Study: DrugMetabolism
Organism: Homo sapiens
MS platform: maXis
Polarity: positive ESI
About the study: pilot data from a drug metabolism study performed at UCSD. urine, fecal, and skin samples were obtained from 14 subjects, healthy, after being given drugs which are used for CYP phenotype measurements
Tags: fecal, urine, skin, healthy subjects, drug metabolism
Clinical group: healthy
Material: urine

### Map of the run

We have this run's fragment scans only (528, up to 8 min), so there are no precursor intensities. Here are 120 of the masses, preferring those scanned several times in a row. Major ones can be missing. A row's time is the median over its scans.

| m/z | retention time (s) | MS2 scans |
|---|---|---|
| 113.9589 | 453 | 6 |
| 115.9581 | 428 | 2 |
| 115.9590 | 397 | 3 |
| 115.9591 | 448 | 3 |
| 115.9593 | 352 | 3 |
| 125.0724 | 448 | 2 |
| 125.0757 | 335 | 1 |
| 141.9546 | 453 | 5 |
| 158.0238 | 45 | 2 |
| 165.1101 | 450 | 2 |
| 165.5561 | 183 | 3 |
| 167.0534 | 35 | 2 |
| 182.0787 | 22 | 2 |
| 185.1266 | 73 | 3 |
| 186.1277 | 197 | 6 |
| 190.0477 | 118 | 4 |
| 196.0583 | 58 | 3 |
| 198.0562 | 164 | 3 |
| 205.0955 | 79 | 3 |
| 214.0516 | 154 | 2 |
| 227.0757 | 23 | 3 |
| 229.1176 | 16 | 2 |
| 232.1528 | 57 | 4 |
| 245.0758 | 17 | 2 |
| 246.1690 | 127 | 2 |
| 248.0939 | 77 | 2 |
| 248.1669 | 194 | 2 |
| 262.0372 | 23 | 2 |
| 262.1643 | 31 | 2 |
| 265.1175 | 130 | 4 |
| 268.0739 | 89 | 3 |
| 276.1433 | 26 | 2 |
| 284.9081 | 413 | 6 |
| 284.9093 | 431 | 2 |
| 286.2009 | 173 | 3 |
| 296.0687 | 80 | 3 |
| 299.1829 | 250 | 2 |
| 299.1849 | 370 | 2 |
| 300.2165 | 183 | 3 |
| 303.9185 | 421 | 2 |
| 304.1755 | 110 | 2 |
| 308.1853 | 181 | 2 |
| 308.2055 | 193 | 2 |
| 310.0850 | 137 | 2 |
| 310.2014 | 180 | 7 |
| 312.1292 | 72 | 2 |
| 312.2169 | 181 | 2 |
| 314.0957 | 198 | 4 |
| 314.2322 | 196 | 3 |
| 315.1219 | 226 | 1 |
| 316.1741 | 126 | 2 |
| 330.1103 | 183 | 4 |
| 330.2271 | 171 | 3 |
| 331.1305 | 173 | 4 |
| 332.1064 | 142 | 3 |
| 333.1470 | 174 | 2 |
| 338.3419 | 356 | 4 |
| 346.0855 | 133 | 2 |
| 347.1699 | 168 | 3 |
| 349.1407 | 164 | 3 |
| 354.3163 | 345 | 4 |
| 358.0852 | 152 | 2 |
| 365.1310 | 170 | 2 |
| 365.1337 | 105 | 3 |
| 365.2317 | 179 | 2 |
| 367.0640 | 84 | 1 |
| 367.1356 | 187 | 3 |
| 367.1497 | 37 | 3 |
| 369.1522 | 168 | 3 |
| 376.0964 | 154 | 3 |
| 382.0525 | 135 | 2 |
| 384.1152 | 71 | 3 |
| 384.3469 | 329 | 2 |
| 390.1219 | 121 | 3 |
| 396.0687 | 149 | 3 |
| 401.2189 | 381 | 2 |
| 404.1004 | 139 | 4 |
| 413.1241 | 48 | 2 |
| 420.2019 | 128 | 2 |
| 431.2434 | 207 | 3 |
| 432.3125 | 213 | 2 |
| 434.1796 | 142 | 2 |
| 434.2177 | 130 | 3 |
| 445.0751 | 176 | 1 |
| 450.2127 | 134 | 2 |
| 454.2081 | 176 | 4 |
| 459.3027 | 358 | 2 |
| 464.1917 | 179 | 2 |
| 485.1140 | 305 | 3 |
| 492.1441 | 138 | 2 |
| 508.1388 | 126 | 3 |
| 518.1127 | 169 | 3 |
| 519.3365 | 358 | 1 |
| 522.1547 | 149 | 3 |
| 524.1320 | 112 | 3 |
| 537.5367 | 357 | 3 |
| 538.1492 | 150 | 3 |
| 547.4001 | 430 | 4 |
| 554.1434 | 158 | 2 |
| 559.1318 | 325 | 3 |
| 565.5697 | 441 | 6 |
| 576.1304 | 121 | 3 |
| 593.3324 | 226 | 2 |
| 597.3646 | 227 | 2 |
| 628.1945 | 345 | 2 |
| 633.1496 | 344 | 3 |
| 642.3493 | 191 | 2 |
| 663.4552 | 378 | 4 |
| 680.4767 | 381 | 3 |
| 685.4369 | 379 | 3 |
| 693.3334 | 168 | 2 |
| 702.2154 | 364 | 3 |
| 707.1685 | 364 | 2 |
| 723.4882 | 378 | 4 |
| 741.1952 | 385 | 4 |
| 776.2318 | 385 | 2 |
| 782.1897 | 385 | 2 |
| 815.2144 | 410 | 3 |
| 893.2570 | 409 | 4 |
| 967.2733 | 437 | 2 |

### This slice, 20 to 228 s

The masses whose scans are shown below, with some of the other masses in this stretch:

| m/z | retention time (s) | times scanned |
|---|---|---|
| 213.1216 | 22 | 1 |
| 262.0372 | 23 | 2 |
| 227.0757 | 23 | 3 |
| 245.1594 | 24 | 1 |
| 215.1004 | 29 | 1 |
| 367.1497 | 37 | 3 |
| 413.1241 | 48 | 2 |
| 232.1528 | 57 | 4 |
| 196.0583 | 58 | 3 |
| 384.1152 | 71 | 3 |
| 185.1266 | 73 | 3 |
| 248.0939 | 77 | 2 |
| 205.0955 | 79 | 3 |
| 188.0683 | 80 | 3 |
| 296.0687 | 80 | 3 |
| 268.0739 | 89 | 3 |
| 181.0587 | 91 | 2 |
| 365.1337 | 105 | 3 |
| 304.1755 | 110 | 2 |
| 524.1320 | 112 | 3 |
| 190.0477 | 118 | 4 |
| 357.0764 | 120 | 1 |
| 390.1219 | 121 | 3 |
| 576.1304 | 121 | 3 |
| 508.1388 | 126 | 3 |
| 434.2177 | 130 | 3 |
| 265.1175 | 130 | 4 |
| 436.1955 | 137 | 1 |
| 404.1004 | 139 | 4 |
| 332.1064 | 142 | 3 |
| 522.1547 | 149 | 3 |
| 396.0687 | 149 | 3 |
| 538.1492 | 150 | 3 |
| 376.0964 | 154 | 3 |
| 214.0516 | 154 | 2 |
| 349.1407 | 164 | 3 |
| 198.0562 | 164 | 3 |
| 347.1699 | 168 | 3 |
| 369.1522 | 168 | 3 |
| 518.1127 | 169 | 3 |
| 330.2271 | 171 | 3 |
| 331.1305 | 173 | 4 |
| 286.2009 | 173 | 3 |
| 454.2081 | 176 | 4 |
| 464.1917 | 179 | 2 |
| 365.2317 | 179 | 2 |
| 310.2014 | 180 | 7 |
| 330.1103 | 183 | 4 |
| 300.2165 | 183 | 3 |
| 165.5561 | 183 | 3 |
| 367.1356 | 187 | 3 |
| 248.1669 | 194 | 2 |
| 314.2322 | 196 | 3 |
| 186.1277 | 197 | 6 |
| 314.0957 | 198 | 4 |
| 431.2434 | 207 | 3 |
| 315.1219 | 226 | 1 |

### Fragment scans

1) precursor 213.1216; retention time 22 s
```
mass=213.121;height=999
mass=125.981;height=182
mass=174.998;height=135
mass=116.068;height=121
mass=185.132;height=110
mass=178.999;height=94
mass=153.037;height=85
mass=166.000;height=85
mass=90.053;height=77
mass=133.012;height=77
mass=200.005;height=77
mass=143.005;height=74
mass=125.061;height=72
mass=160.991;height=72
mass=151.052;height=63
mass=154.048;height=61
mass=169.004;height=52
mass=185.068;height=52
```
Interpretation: Precursor loses C3H9N to 154.048. Small ions: 90.053 C3H8NO2+.

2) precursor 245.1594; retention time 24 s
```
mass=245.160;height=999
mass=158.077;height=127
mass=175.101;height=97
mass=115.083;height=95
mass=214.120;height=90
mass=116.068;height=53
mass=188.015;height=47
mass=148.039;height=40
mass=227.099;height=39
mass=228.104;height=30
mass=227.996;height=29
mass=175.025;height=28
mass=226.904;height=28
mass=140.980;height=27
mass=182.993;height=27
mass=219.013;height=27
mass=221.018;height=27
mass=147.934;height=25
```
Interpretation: Best ion formula, uncertain: C10H21N4O3+. This spectrum alone may not be enough to confirm it.

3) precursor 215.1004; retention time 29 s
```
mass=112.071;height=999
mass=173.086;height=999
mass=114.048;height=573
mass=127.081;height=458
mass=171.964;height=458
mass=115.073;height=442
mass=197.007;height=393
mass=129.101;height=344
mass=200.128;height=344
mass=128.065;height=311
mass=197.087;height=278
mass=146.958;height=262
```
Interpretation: Best ion formula, uncertain: C9H15N2O4+. This ion alone may not settle the call.

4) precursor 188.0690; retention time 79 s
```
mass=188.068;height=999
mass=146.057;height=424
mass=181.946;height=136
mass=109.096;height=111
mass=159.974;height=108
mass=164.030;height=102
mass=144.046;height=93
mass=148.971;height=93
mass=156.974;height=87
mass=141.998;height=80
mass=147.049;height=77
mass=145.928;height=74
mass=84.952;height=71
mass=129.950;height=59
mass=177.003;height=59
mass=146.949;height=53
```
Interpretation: Ion formula C11H10NO2+; adduct and structure open. This scan alone may not settle the call.

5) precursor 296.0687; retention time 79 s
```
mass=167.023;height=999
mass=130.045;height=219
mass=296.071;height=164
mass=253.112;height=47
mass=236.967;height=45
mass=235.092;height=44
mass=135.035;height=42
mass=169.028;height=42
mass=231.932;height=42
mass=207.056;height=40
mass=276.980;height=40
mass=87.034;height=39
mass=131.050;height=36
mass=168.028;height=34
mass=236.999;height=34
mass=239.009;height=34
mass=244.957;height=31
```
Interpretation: Ranked ion formulas (unconfirmed): C12H14N3O4S+ 0.41.

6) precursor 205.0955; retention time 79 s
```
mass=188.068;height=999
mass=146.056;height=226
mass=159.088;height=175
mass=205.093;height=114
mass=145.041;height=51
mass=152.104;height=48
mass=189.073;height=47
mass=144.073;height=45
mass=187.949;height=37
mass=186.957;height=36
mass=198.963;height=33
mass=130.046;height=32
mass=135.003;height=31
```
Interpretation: [M+H]+ of C11H12N2O2, probably Tryptophan, NC(Cc1c[nH]c2ccccc12)C(=O)O. Likely class: Indoles and derivatives. This scan alone may not settle the call.
Peaks: 188.068: C11H10NO2+ (NH3 lost)
Candidates for C11H12N2O2 [M+H]+, with the chance of each: Tryptophan, NC(Cc1c[nH]c2ccccc12)C(=O)O (0.79); not listed (0.21)

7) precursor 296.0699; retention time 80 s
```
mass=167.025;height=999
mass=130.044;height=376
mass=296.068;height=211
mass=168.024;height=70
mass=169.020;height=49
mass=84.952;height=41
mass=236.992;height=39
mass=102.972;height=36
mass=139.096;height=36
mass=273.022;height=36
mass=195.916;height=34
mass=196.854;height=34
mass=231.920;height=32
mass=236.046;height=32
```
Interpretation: Ranked ion formulas (unconfirmed): C12H14N3O4S+ 0.63. If right, neutral C12H13N3O4S, [M+H]+.

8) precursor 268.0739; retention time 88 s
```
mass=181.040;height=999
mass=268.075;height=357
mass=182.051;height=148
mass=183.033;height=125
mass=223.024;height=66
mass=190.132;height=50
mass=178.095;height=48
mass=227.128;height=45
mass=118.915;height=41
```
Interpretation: [M+H]+ of C11H13N3O3S; best candidate, uncertain: COc1ccc2nc(SCC(N)C(=O)O)[nH]c2c1.
Candidates for C11H13N3O3S [M+H]+, with the chance of each: COc1ccc2nc(SCC(N)C(=O)O)[nH]c2c1 (0.67); not listed (0.33)

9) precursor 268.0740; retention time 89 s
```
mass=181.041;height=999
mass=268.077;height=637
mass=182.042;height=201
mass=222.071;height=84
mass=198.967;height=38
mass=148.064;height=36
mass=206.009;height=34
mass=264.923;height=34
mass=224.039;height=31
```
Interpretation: Best ion formula, uncertain: C11H14N3O3S+. This scan alone may not settle the call.
Peaks: 181.041: C8H9N2OS+ (C3H5NO2 lost); 268.077: C11H14N3O3S+ precursor
Candidates for C11H13N3O3S [M+H]+, with the chance of each: COc1ccc2nc(SCC(N)C(=O)O)[nH]c2c1 (0.29); not listed (0.71)

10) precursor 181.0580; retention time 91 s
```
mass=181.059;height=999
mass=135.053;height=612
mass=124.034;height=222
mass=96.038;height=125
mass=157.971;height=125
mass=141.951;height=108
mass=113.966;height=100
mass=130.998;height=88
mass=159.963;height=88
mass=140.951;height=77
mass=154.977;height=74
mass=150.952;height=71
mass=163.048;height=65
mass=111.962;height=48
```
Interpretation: Precursor loses H2O to 163.048, CH2O2 to 135.053.

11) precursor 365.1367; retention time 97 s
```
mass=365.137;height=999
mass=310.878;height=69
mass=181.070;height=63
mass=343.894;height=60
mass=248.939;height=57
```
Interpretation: Ion formula C20H22NaO5+; adduct and structure open. This ion alone may not settle the call.

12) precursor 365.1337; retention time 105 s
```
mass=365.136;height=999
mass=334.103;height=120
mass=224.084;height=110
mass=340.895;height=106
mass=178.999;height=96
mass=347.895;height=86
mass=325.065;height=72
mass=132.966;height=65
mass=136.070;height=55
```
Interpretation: Best ion formula, uncertain: C20H22NaO5+. This ion alone may not settle the call.

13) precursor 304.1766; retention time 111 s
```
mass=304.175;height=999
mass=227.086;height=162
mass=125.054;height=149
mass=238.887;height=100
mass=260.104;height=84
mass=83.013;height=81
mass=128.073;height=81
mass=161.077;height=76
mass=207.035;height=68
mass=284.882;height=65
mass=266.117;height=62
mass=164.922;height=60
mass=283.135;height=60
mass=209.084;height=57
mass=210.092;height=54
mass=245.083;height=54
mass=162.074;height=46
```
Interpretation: Best ion formula, uncertain: C14H26NO6+. This scan alone may not settle the call.

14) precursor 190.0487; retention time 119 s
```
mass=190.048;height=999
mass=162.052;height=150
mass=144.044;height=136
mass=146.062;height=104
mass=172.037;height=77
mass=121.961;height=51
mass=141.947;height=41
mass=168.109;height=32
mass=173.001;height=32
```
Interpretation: Ion formula C10H8NO3+; adduct and structure open. This scan alone may not settle the call.

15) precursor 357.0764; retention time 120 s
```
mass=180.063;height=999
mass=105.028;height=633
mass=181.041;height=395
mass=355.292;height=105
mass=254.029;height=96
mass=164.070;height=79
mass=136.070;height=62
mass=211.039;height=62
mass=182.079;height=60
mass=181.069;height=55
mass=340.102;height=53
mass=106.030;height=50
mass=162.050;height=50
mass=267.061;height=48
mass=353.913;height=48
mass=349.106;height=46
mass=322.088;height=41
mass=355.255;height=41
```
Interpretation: No confident match or formula.

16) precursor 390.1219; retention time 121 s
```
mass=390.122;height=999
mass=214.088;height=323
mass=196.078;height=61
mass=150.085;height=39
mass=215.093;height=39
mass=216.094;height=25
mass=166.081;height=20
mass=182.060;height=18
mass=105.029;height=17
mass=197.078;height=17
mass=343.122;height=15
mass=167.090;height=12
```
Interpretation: Ion C16H24NO8S+, likely [M]+ of C16H24NO8S; structure open. Likely class: Cinnamic acids and derivatives. This scan alone may not settle the call.
Peaks: 182.060: C12H8NO+; 196.078: C10H14NOS+ (C6H10O7 lost); 214.088: C10H16NO2S+ (C6H8O6 lost); 390.122: C16H24NO8S+ precursor
Candidates for C16H24NO8S [M]+, with the chance of each: COc1cc(C=CC(=O)OCC[N+](C)(C)C)cc(OC)c1OS(=O)(=O)O (in silico) (0.12); not listed (0.88)

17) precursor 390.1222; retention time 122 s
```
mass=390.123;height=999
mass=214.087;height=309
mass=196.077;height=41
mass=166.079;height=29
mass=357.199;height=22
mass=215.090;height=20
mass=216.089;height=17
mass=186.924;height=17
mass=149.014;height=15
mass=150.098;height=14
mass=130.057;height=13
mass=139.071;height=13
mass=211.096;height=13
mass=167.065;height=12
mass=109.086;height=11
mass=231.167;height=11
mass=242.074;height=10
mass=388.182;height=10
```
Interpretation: Ion C16H24NO8S+, likely [M]+ of C16H24NO8S; structure open. Likely class: Cinnamic acids and derivatives. This scan alone may not settle the call.
Peaks: 211.096: C11H15O4+ (C5H9NO4S lost); 390.123: C16H24NO8S+ precursor
Candidates for C16H24NO8S [M]+, with the chance of each: COc1cc(C=CC(=O)OCC[N+](C)(C)C)cc(OC)c1OS(=O)(=O)O (in silico) (0.12); not listed (0.88)

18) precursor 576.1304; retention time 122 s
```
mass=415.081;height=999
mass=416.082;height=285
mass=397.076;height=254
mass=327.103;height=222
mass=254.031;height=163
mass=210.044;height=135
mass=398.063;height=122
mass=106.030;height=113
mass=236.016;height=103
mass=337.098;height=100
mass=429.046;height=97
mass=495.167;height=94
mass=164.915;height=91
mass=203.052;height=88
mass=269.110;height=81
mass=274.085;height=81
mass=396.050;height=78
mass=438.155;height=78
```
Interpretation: Ranked ion formulas (unconfirmed): C30H26NO9S+ 0.12.

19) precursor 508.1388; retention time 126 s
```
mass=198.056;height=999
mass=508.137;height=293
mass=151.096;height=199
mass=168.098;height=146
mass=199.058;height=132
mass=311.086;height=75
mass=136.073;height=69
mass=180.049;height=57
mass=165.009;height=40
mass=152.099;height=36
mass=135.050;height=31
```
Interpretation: Best ion formula, uncertain: C22H26N3O9S+.
Peaks: 151.096: C6H15O4+; 168.098: C4H14N3O4+; 180.049: C5H10NO6+; 198.056: C9H12NO2S+; 508.137: C22H26N3O9S+ precursor
Candidates for C22H25N3O9S [M+H]+, with the chance of each: COc1c(C)cnc(CS(=O)c2nc3ccc(OC4OC(C(=O)O)C(O)C(O)C4O)cc3[nH]2)c1C (in silico) (0.14); not listed (0.86)

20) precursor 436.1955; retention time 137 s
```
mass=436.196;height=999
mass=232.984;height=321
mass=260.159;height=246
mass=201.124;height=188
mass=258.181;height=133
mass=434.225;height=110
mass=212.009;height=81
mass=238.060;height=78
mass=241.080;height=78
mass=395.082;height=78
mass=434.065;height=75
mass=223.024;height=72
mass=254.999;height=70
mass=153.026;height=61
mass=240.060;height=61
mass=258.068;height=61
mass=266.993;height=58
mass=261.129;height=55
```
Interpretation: No confident match or formula.

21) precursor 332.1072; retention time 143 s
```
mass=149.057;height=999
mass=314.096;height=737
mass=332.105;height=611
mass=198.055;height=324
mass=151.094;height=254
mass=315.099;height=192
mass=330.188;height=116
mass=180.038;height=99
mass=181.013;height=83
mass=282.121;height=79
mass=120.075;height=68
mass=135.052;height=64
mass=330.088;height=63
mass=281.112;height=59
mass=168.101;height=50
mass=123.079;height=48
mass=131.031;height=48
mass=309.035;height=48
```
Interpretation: [M+H]+ of C16H17N3O3S; best candidate, uncertain: COc1c(C)cnc(CS(=O)c2nc3ccc(O)cc3[nH]2)c1C. This scan alone may not settle the call.
Peaks: 120.075: C3H10N3O2+; 123.079: C8H11O+; 168.101: C9H14NO2+ (C7H4N2OS lost); 180.038: C7H6N3O3+ (C9H12S lost); 198.055: C12H8NO2+ (C4H10N2OS lost); 282.121: C16H16N3O2+ (H2OS lost); 314.096: C16H16N3O2S+ (H2O lost); 332.105: C16H18N3O3S+ precursor
Candidates for C16H17N3O3S [M+H]+, with the chance of each: COc1c(C)cnc(CS(=O)c2nc3ccc(O)cc3[nH]2)c1C (0.63); not listed (0.37)

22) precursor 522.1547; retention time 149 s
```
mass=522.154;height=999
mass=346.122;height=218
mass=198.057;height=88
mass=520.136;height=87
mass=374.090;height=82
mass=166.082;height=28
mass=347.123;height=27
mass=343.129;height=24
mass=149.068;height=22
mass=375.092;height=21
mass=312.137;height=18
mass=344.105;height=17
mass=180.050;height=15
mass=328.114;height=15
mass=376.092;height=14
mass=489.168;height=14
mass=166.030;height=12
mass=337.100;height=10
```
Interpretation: Best ion formula, uncertain: C23H28N3O9S+.
Peaks: 166.030: C8H8NOS+; 166.082: C4H12N3O4+; 180.050: C5H10NO6+; 198.057: C9H12NO2S+; 346.122: C17H20N3O3S+ (C6H8O6 lost); 522.154: C23H28N3O9S+ precursor

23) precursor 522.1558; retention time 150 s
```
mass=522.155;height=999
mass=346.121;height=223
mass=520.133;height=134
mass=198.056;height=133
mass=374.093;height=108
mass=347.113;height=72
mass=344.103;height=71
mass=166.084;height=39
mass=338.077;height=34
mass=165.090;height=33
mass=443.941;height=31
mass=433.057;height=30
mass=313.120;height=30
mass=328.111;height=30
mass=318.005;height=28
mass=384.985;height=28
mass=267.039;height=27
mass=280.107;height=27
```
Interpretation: Best ion formula, uncertain: C23H28N3O9S+. This scan alone may not settle the call.
Peaks: 165.090: C10H13O2+; 166.084: C9H12NO2+; 198.056: C9H12NO2S+; 280.107: C16H14N3O2+; 318.005: C14H8NO6S+; 346.121: C17H20N3O3S+ (C6H8O6 lost); 433.057: C20H17O9S+ (C3H11N3 lost); 522.155: C23H28N3O9S+ precursor

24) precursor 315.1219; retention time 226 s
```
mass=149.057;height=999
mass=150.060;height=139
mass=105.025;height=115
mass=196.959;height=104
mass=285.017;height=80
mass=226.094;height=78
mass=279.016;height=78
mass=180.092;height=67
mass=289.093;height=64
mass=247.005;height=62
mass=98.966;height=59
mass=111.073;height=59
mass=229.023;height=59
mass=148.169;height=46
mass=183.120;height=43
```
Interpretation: Best ion formula, uncertain: C18H19O5+. This scan alone may not settle the call. Much of the strong signal is not assigned to this ion.

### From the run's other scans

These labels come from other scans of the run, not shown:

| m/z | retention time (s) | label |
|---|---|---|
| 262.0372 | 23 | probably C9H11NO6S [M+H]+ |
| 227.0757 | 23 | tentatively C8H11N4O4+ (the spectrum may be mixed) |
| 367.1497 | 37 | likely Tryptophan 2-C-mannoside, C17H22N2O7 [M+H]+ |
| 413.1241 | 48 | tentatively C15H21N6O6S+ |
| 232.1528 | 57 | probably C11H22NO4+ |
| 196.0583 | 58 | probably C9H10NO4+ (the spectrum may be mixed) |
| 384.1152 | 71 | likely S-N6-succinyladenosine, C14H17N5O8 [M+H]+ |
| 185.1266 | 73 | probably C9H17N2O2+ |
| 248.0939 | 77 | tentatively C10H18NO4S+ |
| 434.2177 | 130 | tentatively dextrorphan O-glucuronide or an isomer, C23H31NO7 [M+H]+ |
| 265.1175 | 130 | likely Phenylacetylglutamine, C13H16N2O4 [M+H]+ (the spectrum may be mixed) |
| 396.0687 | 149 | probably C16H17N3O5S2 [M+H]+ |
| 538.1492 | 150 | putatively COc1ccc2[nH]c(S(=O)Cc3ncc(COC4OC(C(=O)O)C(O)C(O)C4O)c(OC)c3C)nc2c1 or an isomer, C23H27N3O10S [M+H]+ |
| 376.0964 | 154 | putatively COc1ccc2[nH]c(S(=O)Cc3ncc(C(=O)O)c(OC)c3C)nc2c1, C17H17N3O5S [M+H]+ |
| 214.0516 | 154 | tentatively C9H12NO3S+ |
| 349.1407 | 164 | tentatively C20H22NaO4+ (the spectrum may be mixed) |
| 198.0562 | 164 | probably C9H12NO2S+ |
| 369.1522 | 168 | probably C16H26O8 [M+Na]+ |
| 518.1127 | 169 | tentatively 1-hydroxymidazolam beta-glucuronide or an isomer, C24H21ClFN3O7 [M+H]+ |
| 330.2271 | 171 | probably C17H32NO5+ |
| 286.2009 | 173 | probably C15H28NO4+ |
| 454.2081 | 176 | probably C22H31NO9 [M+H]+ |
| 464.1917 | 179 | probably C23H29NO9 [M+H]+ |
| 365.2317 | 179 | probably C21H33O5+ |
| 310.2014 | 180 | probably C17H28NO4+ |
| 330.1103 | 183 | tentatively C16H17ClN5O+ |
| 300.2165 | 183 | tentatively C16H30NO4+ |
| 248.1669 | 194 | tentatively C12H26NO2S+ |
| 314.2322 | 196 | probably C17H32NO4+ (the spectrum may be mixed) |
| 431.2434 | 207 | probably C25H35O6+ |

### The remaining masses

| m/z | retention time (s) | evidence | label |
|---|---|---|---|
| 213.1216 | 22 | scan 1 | not assigned |
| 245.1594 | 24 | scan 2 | tentatively C10H21N4O3+ |
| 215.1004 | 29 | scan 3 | tentatively C9H15N2O4+ |
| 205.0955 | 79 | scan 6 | likely Tryptophan, C11H12N2O2 [M+H]+ |
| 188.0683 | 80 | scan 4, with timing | probably [M+H-NH3]+ of the molecule that gives 205.0955 (likely Tryptophan) |
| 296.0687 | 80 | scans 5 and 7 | not assigned |
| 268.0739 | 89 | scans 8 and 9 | tentatively COc1ccc2nc(SCC(N)C(=O)O)[nH]c2c1, C11H13N3O3S [M+H]+ |
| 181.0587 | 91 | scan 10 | not assigned |
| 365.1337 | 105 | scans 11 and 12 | probably C20H22NaO5+ |
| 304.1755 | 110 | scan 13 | tentatively C14H26NO6+ |
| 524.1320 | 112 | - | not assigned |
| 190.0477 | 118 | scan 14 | probably C10H8NO3+ |
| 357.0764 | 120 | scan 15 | not assigned |
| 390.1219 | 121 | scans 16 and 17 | probably C16H24NO8S [M]+ |
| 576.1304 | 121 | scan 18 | not assigned |
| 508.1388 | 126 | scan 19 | tentatively C22H26N3O9S+ |
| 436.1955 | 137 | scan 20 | not assigned |
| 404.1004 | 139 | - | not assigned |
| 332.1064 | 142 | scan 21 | tentatively COc1c(C)cnc(CS(=O)c2nc3ccc(O)cc3[nH]2)c1C, C16H17N3O3S [M+H]+ |
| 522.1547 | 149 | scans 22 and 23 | tentatively C23H28N3O9S+ |
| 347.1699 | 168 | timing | probably [M+H]+ of the molecule that gives 369.1522 (C16H26O8) |
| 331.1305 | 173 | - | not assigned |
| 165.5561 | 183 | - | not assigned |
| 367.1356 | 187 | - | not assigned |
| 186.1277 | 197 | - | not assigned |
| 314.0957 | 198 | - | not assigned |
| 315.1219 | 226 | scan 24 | tentatively C18H19O5+ (the spectrum may be mixed) |

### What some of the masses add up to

- At 79 s, 2 masses probably come from one molecule, likely Tryptophan (C11H12N2O2): 205.0955 [M+H]+ and 188.0683 [M+H-NH3]+.
- At 168 s, 2 masses probably come from one molecule, C16H26O8: 369.1522 [M+Na]+ and 347.1699 [M+H]+.